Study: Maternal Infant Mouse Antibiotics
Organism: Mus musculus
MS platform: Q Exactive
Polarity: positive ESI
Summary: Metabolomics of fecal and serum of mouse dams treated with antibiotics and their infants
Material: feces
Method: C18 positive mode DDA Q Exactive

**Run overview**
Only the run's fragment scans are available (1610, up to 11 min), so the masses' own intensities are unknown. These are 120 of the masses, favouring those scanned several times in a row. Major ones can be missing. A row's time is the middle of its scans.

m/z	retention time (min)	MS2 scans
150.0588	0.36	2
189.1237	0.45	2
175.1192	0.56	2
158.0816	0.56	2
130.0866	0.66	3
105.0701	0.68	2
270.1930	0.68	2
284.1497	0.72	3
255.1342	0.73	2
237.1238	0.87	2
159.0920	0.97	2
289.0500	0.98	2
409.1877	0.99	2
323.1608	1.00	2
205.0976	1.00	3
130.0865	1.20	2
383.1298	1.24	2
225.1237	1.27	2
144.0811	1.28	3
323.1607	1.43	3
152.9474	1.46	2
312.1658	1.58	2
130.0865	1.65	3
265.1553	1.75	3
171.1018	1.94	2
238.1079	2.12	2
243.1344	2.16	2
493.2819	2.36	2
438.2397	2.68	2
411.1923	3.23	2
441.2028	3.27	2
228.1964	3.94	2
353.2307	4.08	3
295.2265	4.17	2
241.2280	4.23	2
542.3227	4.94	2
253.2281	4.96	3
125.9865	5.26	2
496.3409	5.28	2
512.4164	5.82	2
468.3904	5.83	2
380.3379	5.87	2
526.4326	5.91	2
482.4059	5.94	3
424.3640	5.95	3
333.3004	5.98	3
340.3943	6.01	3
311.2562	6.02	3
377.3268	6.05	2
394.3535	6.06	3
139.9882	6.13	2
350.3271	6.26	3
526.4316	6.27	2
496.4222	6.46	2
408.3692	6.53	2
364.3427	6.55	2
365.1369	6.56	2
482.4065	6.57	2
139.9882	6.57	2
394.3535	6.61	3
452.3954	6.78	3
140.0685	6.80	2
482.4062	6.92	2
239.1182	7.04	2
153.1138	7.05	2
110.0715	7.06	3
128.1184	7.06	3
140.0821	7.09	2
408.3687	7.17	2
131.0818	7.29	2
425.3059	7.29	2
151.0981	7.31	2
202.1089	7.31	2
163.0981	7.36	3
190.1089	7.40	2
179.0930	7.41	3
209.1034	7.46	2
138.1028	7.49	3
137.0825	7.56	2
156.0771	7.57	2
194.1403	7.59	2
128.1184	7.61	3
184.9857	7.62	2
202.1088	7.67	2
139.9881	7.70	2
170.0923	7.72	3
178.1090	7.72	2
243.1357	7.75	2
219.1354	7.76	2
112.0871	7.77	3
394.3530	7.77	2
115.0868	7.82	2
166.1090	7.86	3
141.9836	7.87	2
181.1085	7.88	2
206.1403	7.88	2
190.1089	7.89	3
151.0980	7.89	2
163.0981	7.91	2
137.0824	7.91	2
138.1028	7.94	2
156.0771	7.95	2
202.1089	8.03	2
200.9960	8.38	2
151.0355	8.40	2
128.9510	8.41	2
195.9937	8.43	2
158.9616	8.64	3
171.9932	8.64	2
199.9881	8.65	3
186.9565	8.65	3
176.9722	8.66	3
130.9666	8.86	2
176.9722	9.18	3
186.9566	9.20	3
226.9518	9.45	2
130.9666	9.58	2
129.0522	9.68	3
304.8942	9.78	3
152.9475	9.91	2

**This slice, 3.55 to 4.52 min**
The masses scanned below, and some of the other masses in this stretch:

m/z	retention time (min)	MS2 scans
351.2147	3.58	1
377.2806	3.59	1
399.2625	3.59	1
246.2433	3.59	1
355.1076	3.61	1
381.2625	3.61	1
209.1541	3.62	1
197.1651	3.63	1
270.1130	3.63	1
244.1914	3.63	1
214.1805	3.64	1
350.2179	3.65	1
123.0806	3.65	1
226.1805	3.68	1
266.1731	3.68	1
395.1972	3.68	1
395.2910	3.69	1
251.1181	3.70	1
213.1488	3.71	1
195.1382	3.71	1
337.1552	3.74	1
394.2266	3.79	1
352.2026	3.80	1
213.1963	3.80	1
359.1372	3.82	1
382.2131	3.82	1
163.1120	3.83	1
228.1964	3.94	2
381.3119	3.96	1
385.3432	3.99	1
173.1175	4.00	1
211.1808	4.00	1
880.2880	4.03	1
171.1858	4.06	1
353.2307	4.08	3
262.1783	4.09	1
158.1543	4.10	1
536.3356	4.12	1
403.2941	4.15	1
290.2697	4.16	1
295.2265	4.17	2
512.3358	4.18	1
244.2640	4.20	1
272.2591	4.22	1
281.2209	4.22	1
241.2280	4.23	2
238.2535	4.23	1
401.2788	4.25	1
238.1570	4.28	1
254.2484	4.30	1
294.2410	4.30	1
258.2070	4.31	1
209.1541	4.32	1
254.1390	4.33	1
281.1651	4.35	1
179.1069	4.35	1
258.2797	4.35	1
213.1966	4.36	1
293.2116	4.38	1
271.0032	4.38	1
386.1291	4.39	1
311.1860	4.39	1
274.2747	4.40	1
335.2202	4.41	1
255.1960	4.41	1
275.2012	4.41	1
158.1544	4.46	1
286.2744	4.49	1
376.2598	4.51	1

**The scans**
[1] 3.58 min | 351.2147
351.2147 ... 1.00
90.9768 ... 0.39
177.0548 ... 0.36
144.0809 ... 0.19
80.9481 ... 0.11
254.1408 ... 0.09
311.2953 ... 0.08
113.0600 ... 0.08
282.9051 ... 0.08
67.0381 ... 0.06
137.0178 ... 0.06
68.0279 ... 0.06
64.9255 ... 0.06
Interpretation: Tentative composition C18H32NaO5+. This scan alone may not settle the call.

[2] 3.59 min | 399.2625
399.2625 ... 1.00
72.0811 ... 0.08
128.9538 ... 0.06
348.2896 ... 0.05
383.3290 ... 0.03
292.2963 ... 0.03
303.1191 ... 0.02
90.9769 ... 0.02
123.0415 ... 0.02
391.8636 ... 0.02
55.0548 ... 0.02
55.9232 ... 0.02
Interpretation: Tentative composition C22H36N2NaO3+. Another ion of the same compound would help confirm this.

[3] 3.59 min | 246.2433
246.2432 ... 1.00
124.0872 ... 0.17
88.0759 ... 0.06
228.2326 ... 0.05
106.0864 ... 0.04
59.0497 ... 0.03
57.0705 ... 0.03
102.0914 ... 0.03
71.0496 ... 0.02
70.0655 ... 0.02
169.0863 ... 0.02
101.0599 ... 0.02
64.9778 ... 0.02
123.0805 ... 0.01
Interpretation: Ion formula C14H32NO2+; adduct and structure open. (p = 1.00). Likely class: Fatty Acyls.
Assigned peaks:
57.0705 C4H9+
59.0497 C3H7O+
71.0496 C4H7O+
101.0599 C5H9O2+
228.2326 C14H30NO+ (loss of H2O)
246.2432 C14H32NO2+ precursor

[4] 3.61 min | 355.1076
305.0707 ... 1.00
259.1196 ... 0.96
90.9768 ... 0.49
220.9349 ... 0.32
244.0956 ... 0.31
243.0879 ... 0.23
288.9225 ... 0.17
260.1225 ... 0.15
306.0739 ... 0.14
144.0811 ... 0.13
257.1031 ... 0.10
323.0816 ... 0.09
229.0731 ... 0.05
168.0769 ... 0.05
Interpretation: C14H19N4O5S+; most likely C14H18N4O5S as [M+H]+. No structure assigned. This scan alone may not settle the call. (p = 0.90).
Assigned peaks:
144.0811 C10H10N+
168.0769 C7H10N3O2+
243.0879 C12H11N4O2+
244.0956 C12H12N4O2+•
257.1031 C13H13N4O2+
259.1196 C13H15N4O2+ (loss of CH4O3S)
305.0707 C13H13N4O3S+
323.0816 C13H15N4O4S+ (loss of CH4O)

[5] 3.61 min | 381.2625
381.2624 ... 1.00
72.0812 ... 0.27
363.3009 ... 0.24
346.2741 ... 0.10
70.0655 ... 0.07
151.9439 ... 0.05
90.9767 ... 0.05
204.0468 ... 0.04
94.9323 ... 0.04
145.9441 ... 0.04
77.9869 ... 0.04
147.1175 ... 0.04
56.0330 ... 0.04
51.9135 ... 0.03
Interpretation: Low-mass fragments fit 147.1175 C11H15+, 72.0812 C4H10N+, 70.0655 C4H8N+. Often a marker: 70.0655 (proline immonium); isomers are possible. No formula scored well. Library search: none.

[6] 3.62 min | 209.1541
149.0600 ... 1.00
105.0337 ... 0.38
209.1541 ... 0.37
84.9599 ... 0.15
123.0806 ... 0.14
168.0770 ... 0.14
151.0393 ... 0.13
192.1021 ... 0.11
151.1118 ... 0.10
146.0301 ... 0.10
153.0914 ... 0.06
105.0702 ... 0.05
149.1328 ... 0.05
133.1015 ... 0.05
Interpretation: Ion formula C13H21O2+; adduct and structure open. This scan alone may not settle the call. Much of the strong signal is not assigned to this ion.

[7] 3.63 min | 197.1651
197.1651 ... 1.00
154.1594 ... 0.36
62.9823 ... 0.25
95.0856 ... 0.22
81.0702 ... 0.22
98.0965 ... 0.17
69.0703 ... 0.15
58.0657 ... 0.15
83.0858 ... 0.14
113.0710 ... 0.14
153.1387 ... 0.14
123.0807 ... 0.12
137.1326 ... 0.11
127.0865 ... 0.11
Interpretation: C11H21N2O+; most likely C11H20N2O as [M+H]+. No structure assigned. (p = 0.73).
Assigned peaks:
58.0657 C3H8N+
69.0703 C5H9+
81.0702 C6H9+
83.0858 C6H11+
95.0856 C7H11+
98.0965 C6H12N+ (loss of C5H9NO)
113.0710 C5H9N2O+ (loss of C6H12)
123.0807 C8H11O+ (loss of C3H10N2)
127.0865 C6H11N2O+ (loss of C5H10)
137.1326 C10H17+ (loss of CH4N2O)
153.1387 C9H17N2+ (loss of C2H4O)
154.1594 C10H20N+ (loss of HNCO)
197.1651 C11H21N2O+ precursor

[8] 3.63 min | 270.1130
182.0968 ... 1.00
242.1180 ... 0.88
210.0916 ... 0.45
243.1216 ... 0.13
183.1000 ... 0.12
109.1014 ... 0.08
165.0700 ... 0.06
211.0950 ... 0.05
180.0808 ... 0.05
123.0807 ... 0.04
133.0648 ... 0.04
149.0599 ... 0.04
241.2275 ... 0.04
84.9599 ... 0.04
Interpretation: C16H16NO3+; most likely C16H15NO3 as [M+H]+. No structure assigned. (p = 0.94).
Assigned peaks:
123.0807 C8H11O+
133.0648 C9H9O+
165.0700 C13H9+
180.0808 C13H10N+ (loss of C3H6O3)
182.0968 C13H12N+ (loss of C3H4O3)
210.0916 C14H12NO+ (loss of C2H4O2)
242.1180 C15H16NO2+ (loss of CO)

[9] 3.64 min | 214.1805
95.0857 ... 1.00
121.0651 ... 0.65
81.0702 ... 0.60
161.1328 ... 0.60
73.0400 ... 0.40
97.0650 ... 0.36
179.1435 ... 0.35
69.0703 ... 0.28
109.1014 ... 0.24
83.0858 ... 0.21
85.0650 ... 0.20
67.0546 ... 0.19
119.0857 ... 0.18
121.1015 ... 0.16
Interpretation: Ion formula C12H24NO2+; adduct and structure open. (p = 0.99).
Assigned peaks:
67.0546 C5H7+
69.0703 C5H9+
81.0702 C6H9+
83.0858 C6H11+
85.0650 C5H9O+
95.0857 C7H11+
97.0650 C6H9O+
109.1014 C8H13+
119.0857 C9H11+
121.1015 C9H13+
161.1328 C12H17+ (loss of 2 H2O + NH3)
179.1435 C12H19O+ (loss of H2O + NH3)

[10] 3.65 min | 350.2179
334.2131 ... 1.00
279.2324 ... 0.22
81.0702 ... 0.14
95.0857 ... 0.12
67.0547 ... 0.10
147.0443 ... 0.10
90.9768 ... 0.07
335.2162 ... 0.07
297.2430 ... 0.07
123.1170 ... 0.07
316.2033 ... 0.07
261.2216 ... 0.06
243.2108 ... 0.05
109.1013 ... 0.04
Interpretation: Ion formula C16H32NO7+; adduct and structure open. This scan alone may not settle the call. Much of the strong signal is not assigned to this ion.

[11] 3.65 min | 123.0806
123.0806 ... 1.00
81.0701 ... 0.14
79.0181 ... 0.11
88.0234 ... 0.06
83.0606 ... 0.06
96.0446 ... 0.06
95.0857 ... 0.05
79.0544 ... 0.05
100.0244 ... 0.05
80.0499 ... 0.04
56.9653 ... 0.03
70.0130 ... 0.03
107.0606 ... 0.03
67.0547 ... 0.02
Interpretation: C8H11O+; most likely C8H10O as [M+H]+. No structure assigned.

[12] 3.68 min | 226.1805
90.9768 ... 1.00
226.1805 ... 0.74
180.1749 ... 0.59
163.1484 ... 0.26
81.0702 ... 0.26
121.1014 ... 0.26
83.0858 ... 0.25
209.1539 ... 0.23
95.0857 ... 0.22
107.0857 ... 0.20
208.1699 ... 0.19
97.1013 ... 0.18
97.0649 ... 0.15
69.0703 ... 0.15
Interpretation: Tentative composition C13H24NO2+. (p = 0.88).
Assigned peaks:
69.0703 C5H9+
81.0702 C6H9+
83.0858 C6H11+
95.0857 C7H11+
97.0649 C6H9O+
97.1013 C7H13+
107.0857 C8H11+
121.1014 C9H13+
163.1484 C12H19+ (loss of CH5NO2)
180.1749 C12H22N+ (loss of CH2O2)
208.1699 C13H22NO+ (loss of H2O)
209.1539 C13H21O2+ (loss of NH3)
226.1805 C13H24NO2+ precursor

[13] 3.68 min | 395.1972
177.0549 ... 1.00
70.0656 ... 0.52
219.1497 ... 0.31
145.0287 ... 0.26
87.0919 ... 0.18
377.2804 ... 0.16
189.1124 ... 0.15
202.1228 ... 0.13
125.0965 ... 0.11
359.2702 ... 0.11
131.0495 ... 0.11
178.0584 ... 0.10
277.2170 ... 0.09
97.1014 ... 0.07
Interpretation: C23H27N2O4+; most likely C23H26N2O4 as [M+H]+. No structure assigned. (p = 0.96). Likely class: Cinnamic acids and derivatives.
Assigned peaks:
70.0656 C4H8N+
87.0919 C4H11N2+
97.1014 C7H13+
125.0965 C8H13O+
131.0495 C9H7O+
145.0287 C9H5O2+
177.0549 C10H9O3+
189.1124 C9H17O4+
202.1228 C13H16NO+
219.1497 C13H19N2O+
Structure candidates for C23H26N2O4 [M+H]+, most likely first:
COc1cc(C=CC(=O)NCCCCNC(=O)C=Cc2ccccc2)ccc1O (in silico) (0.11)
COc1cc(C=CC(=O)N(CCCCN)C(=O)C=Cc2ccccc2)ccc1O (in silico) (0.06)
not listed (0.83)

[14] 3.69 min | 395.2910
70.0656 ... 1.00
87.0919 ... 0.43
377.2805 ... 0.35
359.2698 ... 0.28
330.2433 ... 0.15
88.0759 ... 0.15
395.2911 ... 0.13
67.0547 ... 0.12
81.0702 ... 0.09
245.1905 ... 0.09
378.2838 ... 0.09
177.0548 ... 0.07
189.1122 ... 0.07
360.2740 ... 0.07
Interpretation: C22H39N2O4+; most likely C22H38N2O4 as [M+H]+. No structure assigned. (p = 0.83).
Assigned peaks:
67.0547 C5H7+
70.0656 C4H8N+
81.0702 C6H9+
87.0919 C4H11N2+
88.0759 C4H10NO+
177.0548 C10H9O3+
189.1122 C9H17O4+
245.1905 C17H25O+
330.2433 C21H32NO2+
359.2698 C22H35N2O2+ (loss of 2 H2O)
377.2805 C22H37N2O3+ (loss of H2O)
395.2911 C22H39N2O4+ precursor

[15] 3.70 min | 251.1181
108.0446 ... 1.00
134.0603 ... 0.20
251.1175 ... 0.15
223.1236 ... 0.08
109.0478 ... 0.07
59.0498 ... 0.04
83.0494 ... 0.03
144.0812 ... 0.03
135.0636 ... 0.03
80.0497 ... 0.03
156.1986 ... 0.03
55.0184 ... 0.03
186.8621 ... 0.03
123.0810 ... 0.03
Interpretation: C16H15N2O+; most likely C16H14N2O as [M+H]+. No structure assigned. (p = 0.94).
Assigned peaks:
59.0498 C3H7O+
108.0446 C6H6NO+
134.0603 C8H8NO+
223.1236 C15H15N2+ (loss of CO)
251.1175 C16H15N2O+ precursor
Structure candidates for C16H14N2O [M+H]+, most likely first:
O=Cc1ccc2n1CCc1c([nH]c3ccccc13)C2 (0.16)
O=Cc1ccc2n1C(c1c[nH]c3ccccc13)CC2 (in silico) (0.05)
not listed (0.79)

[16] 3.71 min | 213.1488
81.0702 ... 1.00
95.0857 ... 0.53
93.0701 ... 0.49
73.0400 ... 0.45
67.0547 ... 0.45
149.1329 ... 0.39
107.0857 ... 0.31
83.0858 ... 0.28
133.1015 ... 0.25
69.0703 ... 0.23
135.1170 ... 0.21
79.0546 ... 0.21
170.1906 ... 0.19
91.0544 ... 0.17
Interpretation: Ion formula C12H21O3+; adduct and structure open. (p = 1.00).
Assigned peaks:
67.0547 C5H7+
69.0703 C5H9+
79.0546 C6H7+
81.0702 C6H9+
83.0858 C6H11+
91.0544 C7H7+
93.0701 C7H9+
95.0857 C7H11+
107.0857 C8H11+
133.1015 C10H13+
135.1170 C10H15+ (loss of C2H6O3)
149.1329 C11H17+ (loss of CH2O2 + H2O)

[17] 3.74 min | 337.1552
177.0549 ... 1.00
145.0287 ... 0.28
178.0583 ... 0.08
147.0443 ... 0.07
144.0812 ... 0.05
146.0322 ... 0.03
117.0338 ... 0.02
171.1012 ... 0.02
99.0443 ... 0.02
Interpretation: [M+H]+ of C20H20N2O3, probably COc1cc(C=CC(=O)NCCc2c[nH]c3ccccc23)ccc1O. (p = 0.75).
Assigned peaks:
144.0812 C10H10N+
145.0287 C9H5O2+
147.0443 C9H7O2+ coumaroyl acylium
177.0549 C10H9O3+ feruloyl acylium
Structure candidates for C20H20N2O3 [M+H]+, most likely first:
COc1cc(C=CC(=O)NCCc2c[nH]c3ccccc23)ccc1O (0.75)
not listed (0.25)

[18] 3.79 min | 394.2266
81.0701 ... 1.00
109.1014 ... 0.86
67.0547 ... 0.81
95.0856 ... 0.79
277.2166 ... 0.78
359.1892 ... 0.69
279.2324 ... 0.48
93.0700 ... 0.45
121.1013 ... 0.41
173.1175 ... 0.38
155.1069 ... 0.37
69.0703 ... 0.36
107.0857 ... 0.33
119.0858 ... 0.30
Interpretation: C18H36NO6S+; most likely C18H32O6S as [M+NH4]+. No structure assigned. (p = 0.91). Likely class: Fatty Acyls.
Assigned peaks:
67.0547 C5H7+
69.0703 C5H9+
81.0701 C6H9+
93.0700 C7H9+
95.0856 C7H11+
107.0857 C8H11+
109.1014 C8H13+
119.0858 C9H11+
121.1013 C9H13+
155.1069 C9H15O2+
173.1175 C9H17O3+
359.1892 C18H31O5S+ (loss of H2O + NH3)

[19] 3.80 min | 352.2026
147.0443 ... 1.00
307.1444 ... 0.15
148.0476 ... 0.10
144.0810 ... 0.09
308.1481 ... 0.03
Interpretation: Tentative composition C21H26N3O2+. (p = 0.73).
Assigned peaks:
144.0810 C10H10N+
147.0443 C9H7O2+
307.1444 C19H19N2O2+ (loss of C2H7N)

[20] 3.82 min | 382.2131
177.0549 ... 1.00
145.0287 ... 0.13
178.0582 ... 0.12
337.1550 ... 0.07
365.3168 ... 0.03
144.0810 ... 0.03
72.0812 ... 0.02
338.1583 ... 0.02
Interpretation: C22H28N3O3+; most likely C22H24N2O3 as [M+NH4]+. No structure assigned. (p = 0.72).
Assigned peaks:
145.0287 C9H5O2+
177.0549 C10H9O3+
337.1550 C20H21N2O3+ (loss of C2H7N)
Structure candidates for C22H24N2O3 [M+NH4]+, most likely first:
COc1cc(C=CC(=O)NCCCCc2c[nH]c3ccccc23)ccc1O (in silico) (0.07)
CCOc1ccc(C=CC(=O)NCCc2c[nH]c3ccccc23)cc1OC (0.05)
not listed (0.88)

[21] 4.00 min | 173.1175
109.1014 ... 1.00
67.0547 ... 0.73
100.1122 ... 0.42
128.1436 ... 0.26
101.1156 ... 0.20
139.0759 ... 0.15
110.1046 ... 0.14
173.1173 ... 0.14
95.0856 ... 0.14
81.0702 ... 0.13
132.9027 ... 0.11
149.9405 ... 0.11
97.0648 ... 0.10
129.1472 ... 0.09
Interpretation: C9H17O3+; most likely C9H16O3 as [M+H]+. No structure assigned. (p = 0.89).
Assigned peaks:
67.0547 C5H7+
81.0702 C6H9+ (loss of C3H8O3)
95.0856 C7H11+ (loss of C2H6O3)
97.0648 C6H9O+ (loss of C3H8O2)
109.1014 C8H13+ (loss of CH2O2 + H2O)
139.0759 C8H11O2+
173.1173 C9H17O3+ precursor

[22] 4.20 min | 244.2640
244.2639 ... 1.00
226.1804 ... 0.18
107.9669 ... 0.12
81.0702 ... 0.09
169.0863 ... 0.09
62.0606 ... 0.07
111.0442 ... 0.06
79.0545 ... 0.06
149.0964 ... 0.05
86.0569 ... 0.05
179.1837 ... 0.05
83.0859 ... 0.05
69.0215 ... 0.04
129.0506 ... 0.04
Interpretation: Low-mass fragments fit 62.0606 C2H8NO+. No formula scored well. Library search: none.

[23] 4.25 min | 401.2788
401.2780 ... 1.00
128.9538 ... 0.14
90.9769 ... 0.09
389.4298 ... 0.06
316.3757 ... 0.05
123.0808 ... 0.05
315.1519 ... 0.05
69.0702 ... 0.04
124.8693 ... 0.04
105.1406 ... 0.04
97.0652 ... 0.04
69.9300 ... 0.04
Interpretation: Tentative composition C22H38N2NaO3+. Another ion of the same compound would help confirm this.

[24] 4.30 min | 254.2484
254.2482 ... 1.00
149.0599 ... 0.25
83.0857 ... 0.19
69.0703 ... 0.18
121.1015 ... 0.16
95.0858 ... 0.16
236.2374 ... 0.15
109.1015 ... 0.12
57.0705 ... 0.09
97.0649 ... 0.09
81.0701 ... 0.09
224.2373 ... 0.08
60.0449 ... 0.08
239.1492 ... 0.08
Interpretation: C16H32NO+; most likely C16H31NO as [M+H]+. No structure assigned. (p = 0.79).
Assigned peaks:
57.0705 C4H9+
60.0449 C2H6NO+
69.0703 C5H9+
81.0701 C6H9+
83.0857 C6H11+
95.0858 C7H11+
97.0649 C6H9O+
109.1015 C8H13+
121.1015 C9H13+
224.2373 C15H30N+ (loss of CH2O)
236.2374 C16H30N+ (loss of H2O)
254.2482 C16H32NO+ precursor

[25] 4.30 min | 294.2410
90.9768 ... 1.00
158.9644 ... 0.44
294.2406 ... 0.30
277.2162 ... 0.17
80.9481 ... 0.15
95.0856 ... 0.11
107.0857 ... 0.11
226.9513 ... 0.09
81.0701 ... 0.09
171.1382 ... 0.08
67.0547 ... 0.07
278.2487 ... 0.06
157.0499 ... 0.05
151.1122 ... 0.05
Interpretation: Ion formula C16H33NNaO2+; adduct and structure open. Another ion of the same compound would help confirm this. Much of the strong signal is not assigned to this ion.

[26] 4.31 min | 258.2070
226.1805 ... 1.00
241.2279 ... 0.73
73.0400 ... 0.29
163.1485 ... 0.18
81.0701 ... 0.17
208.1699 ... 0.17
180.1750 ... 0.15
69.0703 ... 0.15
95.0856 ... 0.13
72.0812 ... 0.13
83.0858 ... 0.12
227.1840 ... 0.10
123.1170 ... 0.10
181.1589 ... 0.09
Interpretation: C14H28NO3+; most likely C14H27NO3 as [M+H]+. No structure assigned. (p = 0.90).
Assigned peaks:
69.0703 C5H9+
72.0812 C4H10N+
81.0701 C6H9+
83.0858 C6H11+
95.0856 C7H11+
123.1170 C9H15+
163.1485 C12H19+
180.1750 C12H22N+ (loss of C2H6O3)
181.1589 C12H21O+ (loss of C2H7NO2)
208.1699 C13H22NO+
226.1805 C13H24NO2+ (loss of CH4O)

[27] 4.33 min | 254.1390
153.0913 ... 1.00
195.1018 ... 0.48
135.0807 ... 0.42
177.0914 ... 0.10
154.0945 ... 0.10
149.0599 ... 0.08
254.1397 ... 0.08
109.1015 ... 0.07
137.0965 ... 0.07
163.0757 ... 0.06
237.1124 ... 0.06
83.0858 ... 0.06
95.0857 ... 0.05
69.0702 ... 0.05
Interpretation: C13H20NO4+; most likely C13H16O4 as [M+NH4]+. No structure assigned. (p = 0.98). Likely class: Phenol esters.
Assigned peaks:
69.0702 C5H9+
83.0858 C6H11+
95.0857 C7H11+
109.1015 C8H13+
135.0807 C9H11O+
137.0965 C9H13O+
149.0599 C9H9O2+
153.0913 C9H13O2+
163.0757 C10H11O2+ (loss of C3H9NO2)
177.0914 C11H13O2+ (loss of C2H7NO2)
195.1018 C11H15O3+ (loss of C2H5NO)
237.1124 C13H17O4+ (loss of NH3)
254.1397 C13H20NO4+ precursor

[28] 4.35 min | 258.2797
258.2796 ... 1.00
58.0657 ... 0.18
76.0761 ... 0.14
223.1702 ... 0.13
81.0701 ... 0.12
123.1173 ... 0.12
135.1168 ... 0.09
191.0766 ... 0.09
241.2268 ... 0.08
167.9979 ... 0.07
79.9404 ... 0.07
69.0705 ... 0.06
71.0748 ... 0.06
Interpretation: Ion formula C16H36NO+; adduct and structure open. (p = 0.93).
Assigned peaks:
58.0657 C3H8N+
69.0705 C5H9+
76.0761 C3H10NO+
81.0701 C6H9+
123.1173 C9H15+
258.2796 C16H36NO+ precursor

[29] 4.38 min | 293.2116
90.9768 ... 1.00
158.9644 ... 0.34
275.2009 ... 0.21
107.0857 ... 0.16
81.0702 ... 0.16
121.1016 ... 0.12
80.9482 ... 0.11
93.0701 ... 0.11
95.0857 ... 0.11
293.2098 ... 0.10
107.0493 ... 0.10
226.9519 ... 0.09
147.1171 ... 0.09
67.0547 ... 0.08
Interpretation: Ion formula C18H29O3+; adduct and structure open. Much of the strong signal is not assigned to this ion.

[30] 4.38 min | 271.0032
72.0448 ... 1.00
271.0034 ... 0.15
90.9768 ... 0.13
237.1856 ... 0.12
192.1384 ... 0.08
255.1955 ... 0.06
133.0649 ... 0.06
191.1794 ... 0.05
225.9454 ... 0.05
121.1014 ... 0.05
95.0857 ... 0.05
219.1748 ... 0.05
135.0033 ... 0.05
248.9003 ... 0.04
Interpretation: C10H11N2OS3+; most likely C10H10N2OS3 as [M+H]+. No structure assigned. (p = 0.89). Likely class: Benzothiazoles.
Assigned peaks:
72.0448 C3H6NO+
133.0649 C9H9O+
271.0034 C10H11N2OS3+ precursor
Structure candidates for C10H10N2OS3 [M+H]+, most likely first:
CN(C)C(=O)SSc1nc2ccccc2s1 (in silico) (0.20)
not listed (0.80)

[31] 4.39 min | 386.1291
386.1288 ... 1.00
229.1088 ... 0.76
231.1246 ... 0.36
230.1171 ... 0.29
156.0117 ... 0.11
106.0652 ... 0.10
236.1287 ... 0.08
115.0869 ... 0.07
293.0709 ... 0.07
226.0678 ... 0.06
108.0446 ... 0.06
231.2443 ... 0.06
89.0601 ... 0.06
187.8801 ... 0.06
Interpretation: C18H20N5O3S+; most likely C18H19N5O3S as [M+H]+. No structure assigned. (p = 0.96). Likely class: Benzene and substituted derivatives.
Assigned peaks:
106.0652 C7H8N+
108.0446 C6H6NO+
115.0869 C5H11N2O+
156.0117 C6H6NO2S+
229.1088 C12H13N4O+
230.1171 C14H16NO2+
231.1246 C12H15N4O+
293.0709 C12H13N4O3S+ (loss of C6H7N)
386.1288 C18H20N5O3S+ precursor
Structure candidates for C18H19N5O3S [M+H]+, most likely first:
Nc1ccc(S(=O)(=O)Nc2nc3ccccc3nc2N2CCOCC2)cc1 (0.11)
not listed (0.89)

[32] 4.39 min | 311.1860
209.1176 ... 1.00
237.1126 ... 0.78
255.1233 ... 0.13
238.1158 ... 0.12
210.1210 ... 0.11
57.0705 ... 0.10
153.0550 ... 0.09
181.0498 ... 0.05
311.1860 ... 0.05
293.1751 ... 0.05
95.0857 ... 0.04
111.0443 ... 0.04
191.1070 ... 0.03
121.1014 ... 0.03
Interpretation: Tentative composition C17H27O5+. (p = 0.89).
Assigned peaks:
57.0705 C4H9+
95.0857 C7H11+
153.0550 C8H9O3+
181.0498 C9H9O4+
209.1176 C12H17O3+
237.1126 C13H17O4+ (loss of C4H10O)
255.1233 C13H19O5+ (loss of C4H8)
293.1751 C17H25O4+ (loss of H2O)
311.1860 C17H27O5+ precursor

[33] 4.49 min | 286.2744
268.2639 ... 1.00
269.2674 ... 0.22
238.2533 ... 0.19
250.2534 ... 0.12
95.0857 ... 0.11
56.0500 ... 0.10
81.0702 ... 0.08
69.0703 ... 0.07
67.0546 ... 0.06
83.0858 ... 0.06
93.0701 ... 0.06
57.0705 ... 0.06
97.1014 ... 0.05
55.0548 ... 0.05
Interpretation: C17H36NO2+; most likely C17H35NO2 as [M+H]+. No structure assigned. (p = 0.96). Likely class: Organooxygen compounds.
Assigned peaks:
55.0548 C4H7+
56.0500 C3H6N+
57.0705 C4H9+
67.0546 C5H7+
69.0703 C5H9+
81.0702 C6H9+
83.0858 C6H11+
93.0701 C7H9+
95.0857 C7H11+
97.1014 C7H13+
238.2533 C16H32N+ (loss of CH4O2)
250.2534 C17H32N+ (loss of 2 H2O)
268.2639 C17H34NO+ (loss of H2O)

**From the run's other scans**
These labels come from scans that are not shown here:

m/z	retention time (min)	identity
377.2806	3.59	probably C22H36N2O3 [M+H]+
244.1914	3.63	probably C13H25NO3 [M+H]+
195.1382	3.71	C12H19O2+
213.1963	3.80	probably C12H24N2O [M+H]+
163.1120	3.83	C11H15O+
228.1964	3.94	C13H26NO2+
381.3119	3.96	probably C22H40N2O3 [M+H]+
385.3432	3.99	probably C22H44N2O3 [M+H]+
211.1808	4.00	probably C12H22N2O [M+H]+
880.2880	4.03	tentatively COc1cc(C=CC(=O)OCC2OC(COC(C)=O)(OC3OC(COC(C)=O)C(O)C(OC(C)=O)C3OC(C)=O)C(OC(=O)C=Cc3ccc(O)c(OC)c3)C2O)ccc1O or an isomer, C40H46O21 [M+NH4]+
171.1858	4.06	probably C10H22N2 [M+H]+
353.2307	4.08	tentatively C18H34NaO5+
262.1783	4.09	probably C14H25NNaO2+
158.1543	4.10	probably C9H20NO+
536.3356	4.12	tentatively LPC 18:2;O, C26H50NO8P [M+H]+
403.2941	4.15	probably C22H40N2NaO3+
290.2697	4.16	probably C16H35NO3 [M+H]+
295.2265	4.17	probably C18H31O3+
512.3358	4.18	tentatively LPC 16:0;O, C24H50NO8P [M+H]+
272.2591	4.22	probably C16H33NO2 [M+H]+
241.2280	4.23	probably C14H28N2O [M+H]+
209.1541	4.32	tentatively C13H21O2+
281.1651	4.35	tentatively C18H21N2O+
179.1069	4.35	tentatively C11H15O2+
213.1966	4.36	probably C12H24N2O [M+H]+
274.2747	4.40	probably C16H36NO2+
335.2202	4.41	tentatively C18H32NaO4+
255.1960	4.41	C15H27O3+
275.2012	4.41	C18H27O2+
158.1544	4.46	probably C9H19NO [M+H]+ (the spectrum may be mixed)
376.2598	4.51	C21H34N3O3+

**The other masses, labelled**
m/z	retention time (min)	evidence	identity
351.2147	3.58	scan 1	tentatively C18H32NaO5+
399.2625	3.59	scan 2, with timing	probably [M+Na]+ of the molecule that gives 377.2806 (C22H36N2O3)
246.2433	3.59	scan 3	C14H32NO2+
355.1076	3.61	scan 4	probably C14H18N4O5S [M+H]+
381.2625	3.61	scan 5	unlabelled
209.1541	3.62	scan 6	probably C13H21O2+ (the spectrum may be mixed)
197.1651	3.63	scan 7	probably C11H20N2O [M+H]+
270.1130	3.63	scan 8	probably C16H15NO3 [M+H]+
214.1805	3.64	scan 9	C12H24NO2+
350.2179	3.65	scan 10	probably C16H32NO7+ (the spectrum may be mixed)
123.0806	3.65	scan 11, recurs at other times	probably C8H10O [M+H]+ (perhaps background, or a peak's tail)
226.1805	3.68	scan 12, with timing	probably [M+H-H2O]+ of the molecule that gives 244.1914 (C13H25NO3)
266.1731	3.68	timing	probably [M+Na]+ of the molecule that gives 244.1914 (C13H25NO3)
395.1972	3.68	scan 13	probably C23H26N2O4 [M+H]+
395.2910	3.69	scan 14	probably C22H38N2O4 [M+H]+
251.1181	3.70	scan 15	probably C16H14N2O [M+H]+
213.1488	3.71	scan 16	C12H21O3+
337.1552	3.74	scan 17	likely COc1cc(C=CC(=O)NCCc2c[nH]c3ccccc23)ccc1O, C20H20N2O3 [M+H]+
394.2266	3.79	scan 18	probably C18H32O6S [M+NH4]+
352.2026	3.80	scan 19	tentatively C21H26N3O2+
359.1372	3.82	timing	probably [M+Na]+ of the molecule that gives 337.1552 (likely COc1cc(C=CC(=O)NCCc2c[nH]c3ccccc23)ccc1O)
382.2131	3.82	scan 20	probably C22H24N2O3 [M+NH4]+
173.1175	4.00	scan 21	probably C9H16O3 [M+H]+
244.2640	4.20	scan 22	unlabelled
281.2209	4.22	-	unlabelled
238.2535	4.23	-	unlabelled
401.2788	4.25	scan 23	tentatively C22H38N2NaO3+
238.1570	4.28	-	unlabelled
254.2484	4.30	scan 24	probably C16H31NO [M+H]+
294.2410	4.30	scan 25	probably C16H33NNaO2+ (the spectrum may be mixed)
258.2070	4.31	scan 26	probably C14H27NO3 [M+H]+
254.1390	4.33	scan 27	probably C13H16O4 [M+NH4]+
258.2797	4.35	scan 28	C16H36NO+
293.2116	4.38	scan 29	probably C18H29O3+ (the spectrum may be mixed)
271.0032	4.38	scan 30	probably C10H10N2OS3 [M+H]+
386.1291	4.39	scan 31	probably C18H19N5O3S [M+H]+
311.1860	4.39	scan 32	tentatively C17H27O5+
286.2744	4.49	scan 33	probably C17H35NO2 [M+H]+

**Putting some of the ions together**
- At 3.59 min, 2 masses probably come from one molecule, C22H36N2O3: 377.2806 [M+H]+ and 399.2625 [M+Na]+.
- At 3.63 min, 3 masses probably come from one molecule, C13H25NO3: 244.1914 [M+H]+, 266.1731 [M+Na]+ and 226.1805 [M+H-H2O]+.
- At 3.74 min, 2 masses probably come from one molecule, likely COc1cc(C=CC(=O)NCCc2c[nH]c3ccccc23)ccc1O (C20H20N2O3): 337.1552 [M+H]+ and 359.1372 [M+Na]+.